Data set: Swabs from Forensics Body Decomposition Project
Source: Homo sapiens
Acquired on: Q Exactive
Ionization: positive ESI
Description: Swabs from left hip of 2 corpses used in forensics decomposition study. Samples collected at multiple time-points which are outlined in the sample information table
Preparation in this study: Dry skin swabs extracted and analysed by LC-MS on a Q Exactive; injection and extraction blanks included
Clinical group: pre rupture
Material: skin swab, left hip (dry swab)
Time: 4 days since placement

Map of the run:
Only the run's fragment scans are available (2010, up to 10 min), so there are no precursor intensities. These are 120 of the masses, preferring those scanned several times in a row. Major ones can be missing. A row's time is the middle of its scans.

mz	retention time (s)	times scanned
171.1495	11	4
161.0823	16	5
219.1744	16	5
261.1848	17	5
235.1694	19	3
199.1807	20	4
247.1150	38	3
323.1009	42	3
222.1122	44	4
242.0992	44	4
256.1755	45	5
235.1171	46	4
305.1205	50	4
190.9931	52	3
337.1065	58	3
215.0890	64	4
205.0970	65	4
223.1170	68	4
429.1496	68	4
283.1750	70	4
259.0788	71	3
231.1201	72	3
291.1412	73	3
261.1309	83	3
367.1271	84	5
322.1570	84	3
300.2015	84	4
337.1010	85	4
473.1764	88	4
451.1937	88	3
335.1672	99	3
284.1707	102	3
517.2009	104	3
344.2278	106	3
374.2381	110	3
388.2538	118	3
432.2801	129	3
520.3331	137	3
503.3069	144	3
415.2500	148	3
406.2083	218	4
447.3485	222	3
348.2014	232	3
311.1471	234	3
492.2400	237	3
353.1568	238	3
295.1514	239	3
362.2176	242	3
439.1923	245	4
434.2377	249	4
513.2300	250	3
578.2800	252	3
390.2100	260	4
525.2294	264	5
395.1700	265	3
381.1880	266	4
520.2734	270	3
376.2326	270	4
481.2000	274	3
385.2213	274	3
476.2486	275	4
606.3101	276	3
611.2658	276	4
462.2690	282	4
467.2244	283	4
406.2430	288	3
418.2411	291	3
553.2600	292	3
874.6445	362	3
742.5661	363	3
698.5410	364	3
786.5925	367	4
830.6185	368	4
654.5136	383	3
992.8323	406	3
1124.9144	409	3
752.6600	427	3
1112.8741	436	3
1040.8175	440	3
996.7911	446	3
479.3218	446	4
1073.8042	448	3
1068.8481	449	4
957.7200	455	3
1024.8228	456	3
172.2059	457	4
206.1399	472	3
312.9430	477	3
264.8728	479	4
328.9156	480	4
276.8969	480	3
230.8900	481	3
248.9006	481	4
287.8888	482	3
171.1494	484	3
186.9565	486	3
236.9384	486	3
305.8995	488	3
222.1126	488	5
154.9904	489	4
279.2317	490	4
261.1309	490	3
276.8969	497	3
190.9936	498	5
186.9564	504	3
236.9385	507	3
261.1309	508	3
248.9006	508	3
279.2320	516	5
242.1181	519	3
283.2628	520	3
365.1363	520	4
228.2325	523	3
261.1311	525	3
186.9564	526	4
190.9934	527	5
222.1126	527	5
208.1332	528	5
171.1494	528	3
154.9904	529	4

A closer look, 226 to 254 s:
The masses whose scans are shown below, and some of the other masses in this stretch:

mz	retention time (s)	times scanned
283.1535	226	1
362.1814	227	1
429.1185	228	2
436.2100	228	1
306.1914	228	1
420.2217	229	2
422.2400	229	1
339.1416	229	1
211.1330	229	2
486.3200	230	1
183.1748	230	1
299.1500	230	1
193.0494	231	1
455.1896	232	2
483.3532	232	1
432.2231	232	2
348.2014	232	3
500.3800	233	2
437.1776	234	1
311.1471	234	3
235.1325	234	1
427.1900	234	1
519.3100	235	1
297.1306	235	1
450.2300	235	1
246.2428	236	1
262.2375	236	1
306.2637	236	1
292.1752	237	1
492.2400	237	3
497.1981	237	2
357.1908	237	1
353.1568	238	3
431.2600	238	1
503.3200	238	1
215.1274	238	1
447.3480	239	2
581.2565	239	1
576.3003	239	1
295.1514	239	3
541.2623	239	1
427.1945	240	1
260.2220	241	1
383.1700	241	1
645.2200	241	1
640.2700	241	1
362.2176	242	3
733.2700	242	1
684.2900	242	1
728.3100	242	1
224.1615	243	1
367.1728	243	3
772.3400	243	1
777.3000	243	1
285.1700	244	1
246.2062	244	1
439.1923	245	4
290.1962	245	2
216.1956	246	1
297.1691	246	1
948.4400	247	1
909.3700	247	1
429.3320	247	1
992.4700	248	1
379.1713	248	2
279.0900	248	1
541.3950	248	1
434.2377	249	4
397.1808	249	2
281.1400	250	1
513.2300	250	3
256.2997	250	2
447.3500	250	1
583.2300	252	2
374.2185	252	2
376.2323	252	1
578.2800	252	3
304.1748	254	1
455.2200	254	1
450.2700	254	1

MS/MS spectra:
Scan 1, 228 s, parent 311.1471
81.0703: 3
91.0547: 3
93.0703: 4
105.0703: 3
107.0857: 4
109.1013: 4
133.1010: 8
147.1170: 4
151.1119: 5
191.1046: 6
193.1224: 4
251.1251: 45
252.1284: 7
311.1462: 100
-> Ion formula probably C14H24NaO6+.
Peak assignments: 81.0703 C6H9+; 91.0547 C7H7+; 93.0703 C7H9+; 105.0703 C8H9+; 107.0857 C8H11+; 109.1013 C8H13+; 147.1170 C11H15+; 151.1119 C10H15O+; 191.1046 C10H16NaO2+; 193.1224 C12H17O2+; 251.1251 C12H20NaO4+ (loss of C2H4O2); 311.1462 C14H24NaO6+ (precursor)

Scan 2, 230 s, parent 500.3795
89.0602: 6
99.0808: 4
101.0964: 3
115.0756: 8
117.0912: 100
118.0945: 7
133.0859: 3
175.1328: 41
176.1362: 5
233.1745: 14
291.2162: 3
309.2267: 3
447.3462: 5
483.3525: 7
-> [M+NH4]+ of C24H50O9, probably PPG (8), CC(O)COC(C)COC(C)COC(C)COC(C)COC(C)COC(C)COC(C)CO. Likely class: Organooxygen compounds.
Peak assignments: 89.0602 C4H9O2+ from *COC(C)CO; 99.0808 C6H11O+; 115.0756 C6H11O2+; 117.0912 C6H13O2+; 175.1328 C9H19O3+; 233.1745 C12H25O4+; 483.3525 C24H51O9+ (loss of NH3)
Chance of each structure for C24H50O9 [M+NH4]+: PPG (8), CC(O)COC(C)COC(C)COC(C)COC(C)COC(C)COC(C)COC(C)CO 0.76; OCCCOCCCOCCCOCCCOCCCOCCCOCCCOCCCO 0.05; CC(O)COC(C)COC(C)COC(C)COCC(C)OCC(C)OCC(C)OCC(C)O 0.04; none of these 0.15

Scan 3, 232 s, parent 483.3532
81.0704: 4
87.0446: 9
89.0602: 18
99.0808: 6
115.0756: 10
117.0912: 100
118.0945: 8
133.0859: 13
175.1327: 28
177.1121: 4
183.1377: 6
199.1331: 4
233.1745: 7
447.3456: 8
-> Comes out with scan 2, and together they fit one molecule, C24H50O9, as [M+NH4]+ there and [M+H]+ here. [M+H]+ of C24H50O9; best candidate, uncertain: PPG (8), CC(O)COC(C)COC(C)COC(C)COC(C)COC(C)COC(C)COC(C)CO. Likely class: Organooxygen compounds.
Peak assignments: 87.0446 C4H7O2+; 89.0602 C4H9O2+; 99.0808 C6H11O+; 115.0756 C6H11O2+; 117.0912 C6H13O2+; 175.1327 C9H19O3+; 183.1377 C11H19O2+; 233.1745 C12H25O4+
Chance of each structure for C24H50O9 [M+H]+: PPG (8), CC(O)COC(C)COC(C)COC(C)COC(C)COC(C)COC(C)COC(C)CO 0.61; OCCCOCCCOCCCOCCCOCCCOCCCOCCCOCCCO 0.03; CC(O)COC(C)COC(C)COC(C)COCC(C)OCC(C)OCC(C)OCC(C)O 0.03; none of these 0.33

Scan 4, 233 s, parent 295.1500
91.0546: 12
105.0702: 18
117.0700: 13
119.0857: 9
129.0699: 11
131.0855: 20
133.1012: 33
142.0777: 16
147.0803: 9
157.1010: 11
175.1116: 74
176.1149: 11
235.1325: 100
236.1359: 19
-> Ion formula probably C14H24NaO5+. This scan alone may not settle the call.
Peak assignments: 91.0546 C7H7+; 105.0702 C8H9+; 117.0700 C9H9+; 119.0857 C9H11+; 129.0699 C10H9+; 131.0855 C10H11+; 142.0777 C11H10+•; 147.0803 C10H11O+; 157.1010 C12H13+; 175.1116 C12H15O+

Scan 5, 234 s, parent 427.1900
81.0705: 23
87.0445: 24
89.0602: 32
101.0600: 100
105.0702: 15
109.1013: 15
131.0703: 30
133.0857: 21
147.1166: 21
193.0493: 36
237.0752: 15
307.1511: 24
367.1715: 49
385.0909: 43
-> Losses from the precursor: C2H4O2 to 367.1715. Fragments with one fitting formula: 147.1166 C11H15+, 109.1013 C8H13+, 105.0702 C8H9+, 89.0602 C4H9O2+, 87.0445 C4H7O2+, 81.0705 C6H9+.

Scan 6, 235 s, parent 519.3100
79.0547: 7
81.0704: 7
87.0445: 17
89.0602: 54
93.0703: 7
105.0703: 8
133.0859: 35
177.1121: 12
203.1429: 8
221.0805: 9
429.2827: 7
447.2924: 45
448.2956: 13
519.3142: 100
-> Likely formula C24H48O10 ([M+Na]+, ion C24H48NaO10+).
Peak assignments: 79.0547 C6H7+; 81.0704 C6H9+; 87.0445 C4H7O2+; 89.0602 C4H9O2+; 93.0703 C7H9+; 105.0703 C8H9+; 203.1429 C14H19O+; 221.0805 C12H13O4+; 429.2827 C21H42NaO7+ (loss of C3H6O3); 447.2924 C21H44NaO8+ (loss of C3H4O2); 519.3142 C24H48NaO10+ (precursor)
Chance of each structure for C24H48O10 [M+Na]+: CCCCCCCOCCOCCOCCOCCOCCOCCOCCOCCC(=O)O 0.28; CCCCCCCCCCCC(=O)OCC(O)COCC(O)COCC(O)COCC(O)CO 0.05; CCCCCCC(OCC(O)CO)C(O)C(O)C(CCCCCCCC(=O)O)OCC(O)CO 0.04; none of these 0.63

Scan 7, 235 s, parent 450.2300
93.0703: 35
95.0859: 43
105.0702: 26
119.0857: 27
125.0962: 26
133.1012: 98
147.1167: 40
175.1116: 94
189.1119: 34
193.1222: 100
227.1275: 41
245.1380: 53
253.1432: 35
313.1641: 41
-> Candidate ion formulas, none certain: C24H36NO5S+, score 0.46. Fragments with one fitting formula: 147.1167 C11H15+, 119.0857 C9H11+, 105.0702 C8H9+, 95.0859 C7H11+, 93.0703 C7H9+.

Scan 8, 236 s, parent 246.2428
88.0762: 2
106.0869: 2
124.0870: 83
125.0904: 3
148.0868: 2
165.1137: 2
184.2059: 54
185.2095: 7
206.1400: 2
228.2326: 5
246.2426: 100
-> Likely formula C14H31NO2 ([M+H]+, ion C14H32NO2+).

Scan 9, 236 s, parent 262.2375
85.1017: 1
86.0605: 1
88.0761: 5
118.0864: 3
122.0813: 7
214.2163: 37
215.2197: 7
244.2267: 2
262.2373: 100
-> Likely formula C14H31NO3 ([M+H]+, ion C14H32NO3+).
Peak assignments: 88.0761 C4H10NO+; 118.0864 C5H12NO2+; 122.0813 C4H12NO3+; 214.2163 C13H28NO+ (loss of CH4O2); 244.2267 C14H30NO2+ (loss of H2O); 262.2373 C14H32NO3+ (precursor)
Chance of each structure for C14H31NO3 [M+H]+: N,N-bis(2-hydroxyethyl)decan-1-amine oxide, CCCCCCCCCC[N+]([O-])(CCO)CCO 0.35; none of these 0.65

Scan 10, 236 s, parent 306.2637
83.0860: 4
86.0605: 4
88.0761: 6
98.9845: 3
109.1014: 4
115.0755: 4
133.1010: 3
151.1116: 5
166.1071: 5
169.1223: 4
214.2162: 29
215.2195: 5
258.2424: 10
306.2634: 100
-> Ion formula probably C16H36NO4+. This spectrum alone may not be enough to confirm it.
Peak assignments: 83.0860 C6H11+; 86.0605 C4H8NO+; 88.0761 C4H10NO+; 109.1014 C8H13+; 115.0755 C6H11O2+; 151.1116 C10H15O+; 166.1071 C6H16NO4+; 214.2162 C13H28NO+ (loss of C3H8O3); 258.2424 C15H32NO2+ (loss of CH4O2); 306.2634 C16H36NO4+ (precursor)
Chance of each structure for C16H35NO4 [M+H]+: 2-[2-[2-(2-hydroxyethoxy)ethyl-octylamino]ethoxy]ethanol, CCCCCCCCN(CCOCCO)CCOCCO 0.35; none of these 0.65

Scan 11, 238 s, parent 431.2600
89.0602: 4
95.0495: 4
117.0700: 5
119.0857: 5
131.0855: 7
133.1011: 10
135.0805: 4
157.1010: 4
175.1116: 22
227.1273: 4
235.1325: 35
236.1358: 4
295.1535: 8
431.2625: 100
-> Fragments with one fitting formula: 157.1010 C12H13+, 131.0855 C10H11+, 119.0857 C9H11+, 117.0700 C9H9+, 89.0602 C4H9O2+.

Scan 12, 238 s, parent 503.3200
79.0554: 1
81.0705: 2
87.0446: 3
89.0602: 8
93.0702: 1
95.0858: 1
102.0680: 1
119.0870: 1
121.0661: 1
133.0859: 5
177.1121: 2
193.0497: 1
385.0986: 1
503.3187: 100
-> Fragments with one fitting formula: 121.0661 C8H9O+, 95.0858 C7H11+, 93.0702 C7H9+, 89.0602 C4H9O2+, 87.0446 C4H7O2+, 81.0705 C6H9+, 79.0554 C6H7+.

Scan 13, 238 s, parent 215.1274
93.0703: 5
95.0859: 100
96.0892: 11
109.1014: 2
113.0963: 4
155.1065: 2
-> Likely formula C11H18O4 ([M+H]+, ion C11H19O4+).
Peak assignments: 93.0703 C7H9+; 95.0859 C7H11+
Chance of each structure for C11H18O4 [M+H]+: [2-(acetyloxymethyl)cyclopentyl]methyl acetate, CC(=O)OCC1CCCC1COC(C)=O 0.10; [1-(acetyloxymethyl)cyclopentyl]methyl acetate, CC(=O)OCC1(COC(C)=O)CCCC1 0.06; [(1R,2R)-2-acetyloxycycloheptyl] acetate, CC(=O)OC1CCCCCC1OC(C)=O 0.03; none of these 0.81

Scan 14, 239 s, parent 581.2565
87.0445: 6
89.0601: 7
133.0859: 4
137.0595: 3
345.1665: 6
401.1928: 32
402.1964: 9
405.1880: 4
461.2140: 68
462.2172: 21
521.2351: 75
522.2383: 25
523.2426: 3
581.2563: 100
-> Ion formula probably C27H42NaO12+.
Peak assignments: 87.0445 C4H7O2+; 89.0601 C4H9O2+; 137.0595 C8H9O2+; 345.1665 C18H26NaO5+; 401.1928 C21H30NaO6+; 405.1880 C20H30NaO7+; 461.2140 C23H34NaO8+; 521.2351 C25H38NaO10+ (loss of C2H4O2); 581.2563 C27H42NaO12+ (precursor)

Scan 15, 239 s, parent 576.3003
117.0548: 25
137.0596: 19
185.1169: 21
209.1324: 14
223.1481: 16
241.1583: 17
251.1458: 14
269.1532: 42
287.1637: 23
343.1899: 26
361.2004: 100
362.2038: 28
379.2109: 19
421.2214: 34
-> Likely formula C27H42O12 ([M+NH4]+, ion C27H46NO12+).
Peak assignments: 117.0548 C5H9O3+; 137.0596 C8H9O2+; 185.1169 C10H17O3+; 209.1324 C16H17+; 223.1481 C17H19+; 241.1583 C17H21O+; 269.1532 C18H21O2+; 287.1637 C18H23O3+; 379.2109 C21H31O6+

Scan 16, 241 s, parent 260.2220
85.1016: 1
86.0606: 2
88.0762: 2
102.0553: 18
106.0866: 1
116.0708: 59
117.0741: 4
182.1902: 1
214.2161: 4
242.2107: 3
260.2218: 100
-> Likely CCCCCCCCCCNC(C(=O)O)C(C)O or a close isomer (C14H29NO3, [M+H]+). Likely class: Carboxylic acids and derivatives.
Peak assignments: 102.0553 C4H8NO2+; 116.0708 C5H10NO2+; 214.2161 C13H28NO+ (loss of CH2O2); 242.2107 C14H28NO2+ (loss of H2O); 260.2218 C14H30NO3+ (precursor)

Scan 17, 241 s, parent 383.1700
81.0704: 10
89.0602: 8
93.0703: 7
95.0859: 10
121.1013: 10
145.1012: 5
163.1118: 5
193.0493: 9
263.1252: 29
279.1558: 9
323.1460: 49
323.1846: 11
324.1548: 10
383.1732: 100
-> Fragments with one fitting formula: 145.1012 C11H13+, 121.1013 C9H13+, 95.0859 C7H11+, 93.0703 C7H9+, 89.0602 C4H9O2+, 81.0704 C6H9+.

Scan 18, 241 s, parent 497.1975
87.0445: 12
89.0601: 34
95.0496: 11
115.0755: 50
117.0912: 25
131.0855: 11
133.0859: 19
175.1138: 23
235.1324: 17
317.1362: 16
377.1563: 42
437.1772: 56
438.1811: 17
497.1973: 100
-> Ion formula probably C22H34NaO11+.
Peak assignments: 87.0445 C4H7O2+; 89.0601 C4H9O2+; 95.0496 C6H7O+; 115.0755 C6H11O2+; 117.0912 C6H13O2+; 131.0855 C10H11+; 317.1362 C16H22NaO5+; 377.1563 C18H26NaO7+; 437.1772 C20H30NaO9+ (loss of C2H4O2); 497.1973 C22H34NaO11+ (precursor)

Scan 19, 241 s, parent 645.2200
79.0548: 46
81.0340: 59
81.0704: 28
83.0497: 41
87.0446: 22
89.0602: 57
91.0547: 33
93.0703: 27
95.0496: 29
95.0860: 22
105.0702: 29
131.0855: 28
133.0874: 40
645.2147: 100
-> Candidate ion formulas, none certain: C32H37O14+, score 0.29; C25H41O19+, score 0.13. Fragments with one fitting formula: 131.0855 C10H11+, 105.0702 C8H9+, 95.0860 C7H11+, 93.0703 C7H9+, 91.0547 C7H7+, 89.0602 C4H9O2+, 87.0446 C4H7O2+, 83.0497 C5H7O+, 81.0704 C6H9+, 81.0340 C5H5O+, 79.0548 C6H7+.

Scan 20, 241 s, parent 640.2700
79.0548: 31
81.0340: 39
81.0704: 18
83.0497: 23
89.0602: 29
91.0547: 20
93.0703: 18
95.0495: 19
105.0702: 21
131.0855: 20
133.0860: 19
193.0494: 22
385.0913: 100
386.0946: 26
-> Fragments with one fitting formula: 131.0855 C10H11+, 105.0702 C8H9+, 93.0703 C7H9+, 91.0547 C7H7+, 89.0602 C4H9O2+, 83.0497 C5H7O+, 81.0704 C6H9+, 81.0340 C5H5O+, 79.0548 C6H7+.

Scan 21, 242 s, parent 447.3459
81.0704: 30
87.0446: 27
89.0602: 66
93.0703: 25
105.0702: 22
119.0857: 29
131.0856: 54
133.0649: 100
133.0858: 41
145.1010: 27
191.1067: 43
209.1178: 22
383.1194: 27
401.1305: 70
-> The ion is C28H47O4+. This scan alone may not settle the call.
Peak assignments: 81.0704 C6H9+; 87.0446 C4H7O2+; 93.0703 C7H9+; 105.0702 C8H9+; 119.0857 C9H11+; 131.0856 C10H11+; 133.0649 C9H9O+; 145.1010 C11H13+; 191.1067 C12H15O2+; 209.1178 C12H17O3+

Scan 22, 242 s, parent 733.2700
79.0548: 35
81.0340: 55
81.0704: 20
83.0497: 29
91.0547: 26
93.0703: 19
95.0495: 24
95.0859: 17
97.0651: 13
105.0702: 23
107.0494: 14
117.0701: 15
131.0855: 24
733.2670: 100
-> Likely formula C34H46O16 ([M+Na]+, ion C34H46NaO16+). This ion alone may not settle the call.
Peak assignments: 79.0548 C6H7+; 81.0340 C5H5O+; 81.0704 C6H9+; 83.0497 C5H7O+; 91.0547 C7H7+; 93.0703 C7H9+; 95.0495 C6H7O+; 95.0859 C7H11+; 97.0651 C6H9O+; 105.0702 C8H9+; 107.0494 C7H7O+; 117.0701 C9H9+; 131.0855 C10H11+; 733.2670 C34H46NaO16+ (precursor)

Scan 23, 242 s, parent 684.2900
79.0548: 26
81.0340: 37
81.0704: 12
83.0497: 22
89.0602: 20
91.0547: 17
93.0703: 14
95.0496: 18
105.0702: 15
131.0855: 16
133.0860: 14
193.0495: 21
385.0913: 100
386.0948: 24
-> Fragments with one fitting formula: 131.0855 C10H11+, 105.0702 C8H9+, 93.0703 C7H9+, 91.0547 C7H7+, 89.0602 C4H9O2+, 83.0497 C5H7O+, 81.0704 C6H9+, 81.0340 C5H5O+, 79.0548 C6H7+.

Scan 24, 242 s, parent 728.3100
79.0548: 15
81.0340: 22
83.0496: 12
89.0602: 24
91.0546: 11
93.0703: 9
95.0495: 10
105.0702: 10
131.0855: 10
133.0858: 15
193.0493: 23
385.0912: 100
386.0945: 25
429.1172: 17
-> Elutes with scan 22, and the two masses fit one molecule, C34H46O16, as [M+Na]+ there and [M+NH4]+ here. The ion is then C34H50NO16+.
Peak assignments: 79.0548 C6H7+; 81.0340 C5H5O+; 83.0496 C5H7O+; 89.0602 C4H9O2+; 91.0546 C7H7+; 93.0703 C7H9+; 95.0495 C6H7O+; 105.0702 C8H9+; 131.0855 C10H11+; 193.0493 C10H9O4+; 385.0912 C20H17O8+
Chance of each structure for C34H46O16 [M+NH4]+: O=C(OCCOCCOCCOCCO)c1ccc(C(=O)OCCOC(=O)c2ccc(C(=O)OCCOCCOCCOCCO)cc2)cc1 (in silico) 0.10; O=C(OCCOCCOCCOCCO)c1cccc(C(=O)OCCOC(=O)c2cccc(C(=O)OCCOCCOCCOCCO)c2)c1 (in silico) 0.03; none of these 0.87

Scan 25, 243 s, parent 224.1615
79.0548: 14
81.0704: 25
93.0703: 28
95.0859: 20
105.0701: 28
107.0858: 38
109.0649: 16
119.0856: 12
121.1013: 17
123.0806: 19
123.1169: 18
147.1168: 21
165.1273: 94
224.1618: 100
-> Ion formula probably C11H23NNaO2+. This ion alone may not settle the call.
Peak assignments: 79.0548 C6H7+; 81.0704 C6H9+; 93.0703 C7H9+; 95.0859 C7H11+; 105.0701 C8H9+; 107.0858 C8H11+; 109.0649 C7H9O+; 119.0856 C9H11+; 121.1013 C9H13+; 123.0806 C8H11O+; 123.1169 C9H15+; 147.1168 C11H15+; 165.1273 C11H17O+; 224.1618 C11H23NNaO2+ (precursor)

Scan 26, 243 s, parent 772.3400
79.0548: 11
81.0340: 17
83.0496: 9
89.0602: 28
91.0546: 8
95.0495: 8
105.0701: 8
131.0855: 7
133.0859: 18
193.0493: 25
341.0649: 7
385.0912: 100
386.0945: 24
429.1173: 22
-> Ion formula probably C36H54NO17+.
Peak assignments: 79.0548 C6H7+; 81.0340 C5H5O+; 83.0496 C5H7O+; 89.0602 C4H9O2+; 91.0546 C7H7+; 95.0495 C6H7O+; 105.0701 C8H9+; 131.0855 C10H11+; 193.0493 C10H9O4+; 341.0649 C18H13O7+; 385.0912 C20H17O8+
Chance of each structure for C36H50O17 [M+NH4]+: O=C(OCCOCCOCCOCCO)c1ccc(C(=O)OCCOCCOC(=O)c2ccc(C(=O)OCCOCCOCCOCCO)cc2)cc1 (in silico) 0.10; none of these 0.90

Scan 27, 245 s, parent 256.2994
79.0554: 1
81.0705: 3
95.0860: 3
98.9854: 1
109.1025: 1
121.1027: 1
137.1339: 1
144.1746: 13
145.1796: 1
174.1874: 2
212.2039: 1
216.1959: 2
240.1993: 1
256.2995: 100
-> The ion is C17H38N+. Likely class: Organonitrogen compounds.
Peak assignments: 144.1746 C9H22N+; 256.2995 C17H38N+ (precursor)

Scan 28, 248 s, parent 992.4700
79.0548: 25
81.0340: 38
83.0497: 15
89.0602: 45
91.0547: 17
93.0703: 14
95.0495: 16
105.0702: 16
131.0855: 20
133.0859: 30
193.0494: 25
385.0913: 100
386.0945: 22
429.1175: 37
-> Likely formula C46H70O22 ([M+NH4]+, ion C46H74NO22+). This scan alone may not settle the call.
Peak assignments: 79.0548 C6H7+; 81.0340 C5H5O+; 83.0497 C5H7O+; 89.0602 C4H9O2+; 91.0547 C7H7+; 93.0703 C7H9+; 95.0495 C6H7O+; 105.0702 C8H9+; 131.0855 C10H11+; 193.0494 C10H9O4+; 385.0913 C20H17O8+; 429.1175 C22H21O9+

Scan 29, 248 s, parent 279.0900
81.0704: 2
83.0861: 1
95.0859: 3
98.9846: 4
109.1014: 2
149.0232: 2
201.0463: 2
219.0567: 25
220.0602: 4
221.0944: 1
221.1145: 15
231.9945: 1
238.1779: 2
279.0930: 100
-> Fragments with one fitting formula: 109.1014 C8H13+, 95.0859 C7H11+, 81.0704 C6H9+.

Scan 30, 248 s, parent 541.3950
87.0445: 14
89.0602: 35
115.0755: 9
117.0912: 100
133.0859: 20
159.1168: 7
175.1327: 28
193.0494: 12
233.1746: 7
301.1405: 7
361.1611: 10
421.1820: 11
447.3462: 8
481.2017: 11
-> [M+H]+ of C27H56O10, probably PPG (9), CC(O)COC(C)COC(C)COC(C)COC(C)COC(C)COC(C)COC(C)COC(C)CO. Likely class: Organooxygen compounds.
Peak assignments: 87.0445 C4H7O2+; 89.0602 C4H9O2+ from *COC(C)CO; 115.0755 C6H11O2+; 117.0912 C6H13O2+; 159.1168 C12H15+; 175.1327 C9H19O3+; 193.0494 C10H9O4+; 233.1746 C12H25O4+
Chance of each structure for C27H56O10 [M+H]+: PPG (9), CC(O)COC(C)COC(C)COC(C)COC(C)COC(C)COC(C)COC(C)COC(C)CO 0.75; none of these 0.25

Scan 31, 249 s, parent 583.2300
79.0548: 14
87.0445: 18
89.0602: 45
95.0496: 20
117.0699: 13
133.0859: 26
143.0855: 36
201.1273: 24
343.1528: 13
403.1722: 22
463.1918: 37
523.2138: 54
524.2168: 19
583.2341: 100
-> Candidate ion formulas, none certain: C33H36NaO8+, score 0.11. Fragments with one fitting formula: 143.0855 C11H11+, 117.0699 C9H9+, 89.0602 C4H9O2+, 87.0445 C4H7O2+, 79.0548 C6H7+.

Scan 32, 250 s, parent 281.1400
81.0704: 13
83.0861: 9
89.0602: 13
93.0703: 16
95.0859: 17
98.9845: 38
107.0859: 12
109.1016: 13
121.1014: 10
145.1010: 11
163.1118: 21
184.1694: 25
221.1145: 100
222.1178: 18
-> Fragments with one fitting formula: 145.1010 C11H13+, 121.1014 C9H13+, 109.1016 C8H13+, 107.0859 C8H11+, 95.0859 C7H11+, 93.0703 C7H9+, 89.0602 C4H9O2+, 83.0861 C6H11+, 81.0704 C6H9+.

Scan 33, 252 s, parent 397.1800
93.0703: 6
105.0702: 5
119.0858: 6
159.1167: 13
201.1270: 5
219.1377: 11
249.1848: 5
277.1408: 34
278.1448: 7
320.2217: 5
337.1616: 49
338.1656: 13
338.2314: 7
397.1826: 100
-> Ion formula probably C18H30NaO8+. This ion alone may not settle the call.
Peak assignments: 93.0703 C7H9+; 105.0702 C8H9+; 119.0858 C9H11+; 159.1167 C12H15+; 201.1270 C14H17O+; 219.1377 C14H19O2+; 249.1848 C16H25O2+; 277.1408 C14H22NaO4+; 337.1616 C16H26NaO6+ (loss of C2H4O2); 397.1826 C18H30NaO8+ (precursor)

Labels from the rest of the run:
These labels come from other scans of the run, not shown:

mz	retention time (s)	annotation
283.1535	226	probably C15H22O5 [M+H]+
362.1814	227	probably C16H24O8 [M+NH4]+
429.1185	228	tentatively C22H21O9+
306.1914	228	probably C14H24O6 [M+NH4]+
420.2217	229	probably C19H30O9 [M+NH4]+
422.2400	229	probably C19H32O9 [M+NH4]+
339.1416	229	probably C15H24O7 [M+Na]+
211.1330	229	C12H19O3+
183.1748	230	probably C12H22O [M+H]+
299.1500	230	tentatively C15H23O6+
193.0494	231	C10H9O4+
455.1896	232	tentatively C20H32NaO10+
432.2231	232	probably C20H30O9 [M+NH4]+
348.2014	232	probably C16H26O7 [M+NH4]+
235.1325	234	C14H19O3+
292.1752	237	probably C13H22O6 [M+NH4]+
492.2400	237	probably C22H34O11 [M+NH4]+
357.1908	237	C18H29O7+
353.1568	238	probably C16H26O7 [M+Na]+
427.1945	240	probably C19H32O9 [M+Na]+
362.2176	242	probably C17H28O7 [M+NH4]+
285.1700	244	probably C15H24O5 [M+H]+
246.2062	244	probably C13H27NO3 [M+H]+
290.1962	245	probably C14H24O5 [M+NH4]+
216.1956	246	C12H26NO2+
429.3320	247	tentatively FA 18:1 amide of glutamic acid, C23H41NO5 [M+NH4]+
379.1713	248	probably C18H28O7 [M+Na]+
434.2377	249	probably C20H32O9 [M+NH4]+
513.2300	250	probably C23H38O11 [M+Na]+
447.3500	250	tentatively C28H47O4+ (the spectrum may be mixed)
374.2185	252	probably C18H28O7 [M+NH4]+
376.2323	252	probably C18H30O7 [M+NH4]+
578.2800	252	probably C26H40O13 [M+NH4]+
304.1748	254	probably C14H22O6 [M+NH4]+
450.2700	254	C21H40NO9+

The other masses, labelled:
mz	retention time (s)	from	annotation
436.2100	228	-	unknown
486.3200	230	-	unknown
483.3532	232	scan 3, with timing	probably [M+H]+ of the molecule that gives 500.3800 (likely PPG (8)), usually a lab contaminant
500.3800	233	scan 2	likely PPG (8), C24H50O9 [M+NH4]+, usually a lab contaminant
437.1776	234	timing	probably [M+Na]+ of the molecule that gives 432.2231 (C20H30O9)
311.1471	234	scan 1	tentatively C14H24NaO6+
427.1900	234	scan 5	unknown
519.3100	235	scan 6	probably C24H48O10 [M+Na]+
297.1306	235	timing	probably [M+Na]+ of the molecule that gives 292.1752 (C13H22O6)
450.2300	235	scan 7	unknown
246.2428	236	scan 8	probably C14H31NO2 [M+H]+
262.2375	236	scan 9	probably C14H31NO3 [M+H]+
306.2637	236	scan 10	tentatively C16H36NO4+
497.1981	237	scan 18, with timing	probably [M+Na]+ of the molecule that gives 492.2400 (C22H34O11)
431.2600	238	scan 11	unknown
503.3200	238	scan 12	unknown
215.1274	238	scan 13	probably C11H18O4 [M+H]+
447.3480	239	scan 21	probably C28H47O4+
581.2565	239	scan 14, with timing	probably [M+Na]+ of the molecule that gives 576.3003 (C27H42O12)
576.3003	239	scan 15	probably C27H42O12 [M+NH4]+
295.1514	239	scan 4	tentatively C14H24NaO5+
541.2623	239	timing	probably [M+H-H2O]+ of the molecule that gives 576.3003 (C27H42O12)
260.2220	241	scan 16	likely CCCCCCCCCCNC(C(=O)O)C(C)O or an isomer, C14H29NO3 [M+H]+
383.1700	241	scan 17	unknown
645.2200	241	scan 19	unknown
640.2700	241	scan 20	unknown
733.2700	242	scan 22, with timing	probably [M+Na]+ of the molecule that gives 728.3100 (C34H46O16), in a PEG-type series, so probably a contaminant
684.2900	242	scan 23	unknown
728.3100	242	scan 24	probably C34H46O16 [M+NH4]+, in a PEG-type series, so probably a contaminant
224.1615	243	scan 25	tentatively C11H23NNaO2+
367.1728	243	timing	probably [M+Na]+ of the molecule that gives 362.2176 (C17H28O7)
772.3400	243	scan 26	tentatively C36H54NO17+, in a PEG-type series, so probably a contaminant
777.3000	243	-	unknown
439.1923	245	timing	probably [M+Na]+ of the molecule that gives 434.2377 (C20H32O9)
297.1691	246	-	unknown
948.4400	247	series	likely an ethoxylated polymer, one of a series with steps of C2H4O
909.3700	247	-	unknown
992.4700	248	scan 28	probably C46H70O22 [M+NH4]+, in a PEG-type series, so probably a contaminant
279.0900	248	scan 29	unknown
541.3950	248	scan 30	likely PPG (9), C27H56O10 [M+H]+, usually a lab contaminant
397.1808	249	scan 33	tentatively C18H30NaO8+
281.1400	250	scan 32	unknown
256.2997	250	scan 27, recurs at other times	C17H38N+ (perhaps background, or a peak's tail)
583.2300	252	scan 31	unknown
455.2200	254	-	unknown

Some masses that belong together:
- At 232 s, 2 masses probably come from one molecule, C20H30O9: 432.2231 [M+NH4]+ and 437.1776 [M+Na]+.
- At 233 s, 2 masses probably come from one molecule, likely PPG (8) (C24H50O9), usually a lab contaminant: 500.3800 [M+NH4]+ and 483.3532 [M+H]+.
- At 237 s, 2 masses probably come from one molecule, C13H22O6: 292.1752 [M+NH4]+ and 297.1306 [M+Na]+.
- At 237 s, 2 masses probably come from one molecule, C22H34O11: 492.2400 [M+NH4]+ and 497.1981 [M+Na]+.
- At 239 s, 3 masses probably come from one molecule, C27H42O12: 576.3003 [M+NH4]+, 581.2565 [M+Na]+ and 541.2623 [M+H-H2O]+.
- At 242 s, 2 masses probably come from one molecule, C17H28O7: 362.2176 [M+NH4]+ and 367.1728 [M+Na]+.
- At 242 s, 2 masses probably come from one molecule, C34H46O16, in a PEG-type series, so probably a contaminant: 728.3100 [M+NH4]+ and 733.2700 [M+Na]+.
- At 249 s, 2 masses probably come from one molecule, C20H32O9: 434.2377 [M+NH4]+ and 439.1923 [M+Na]+.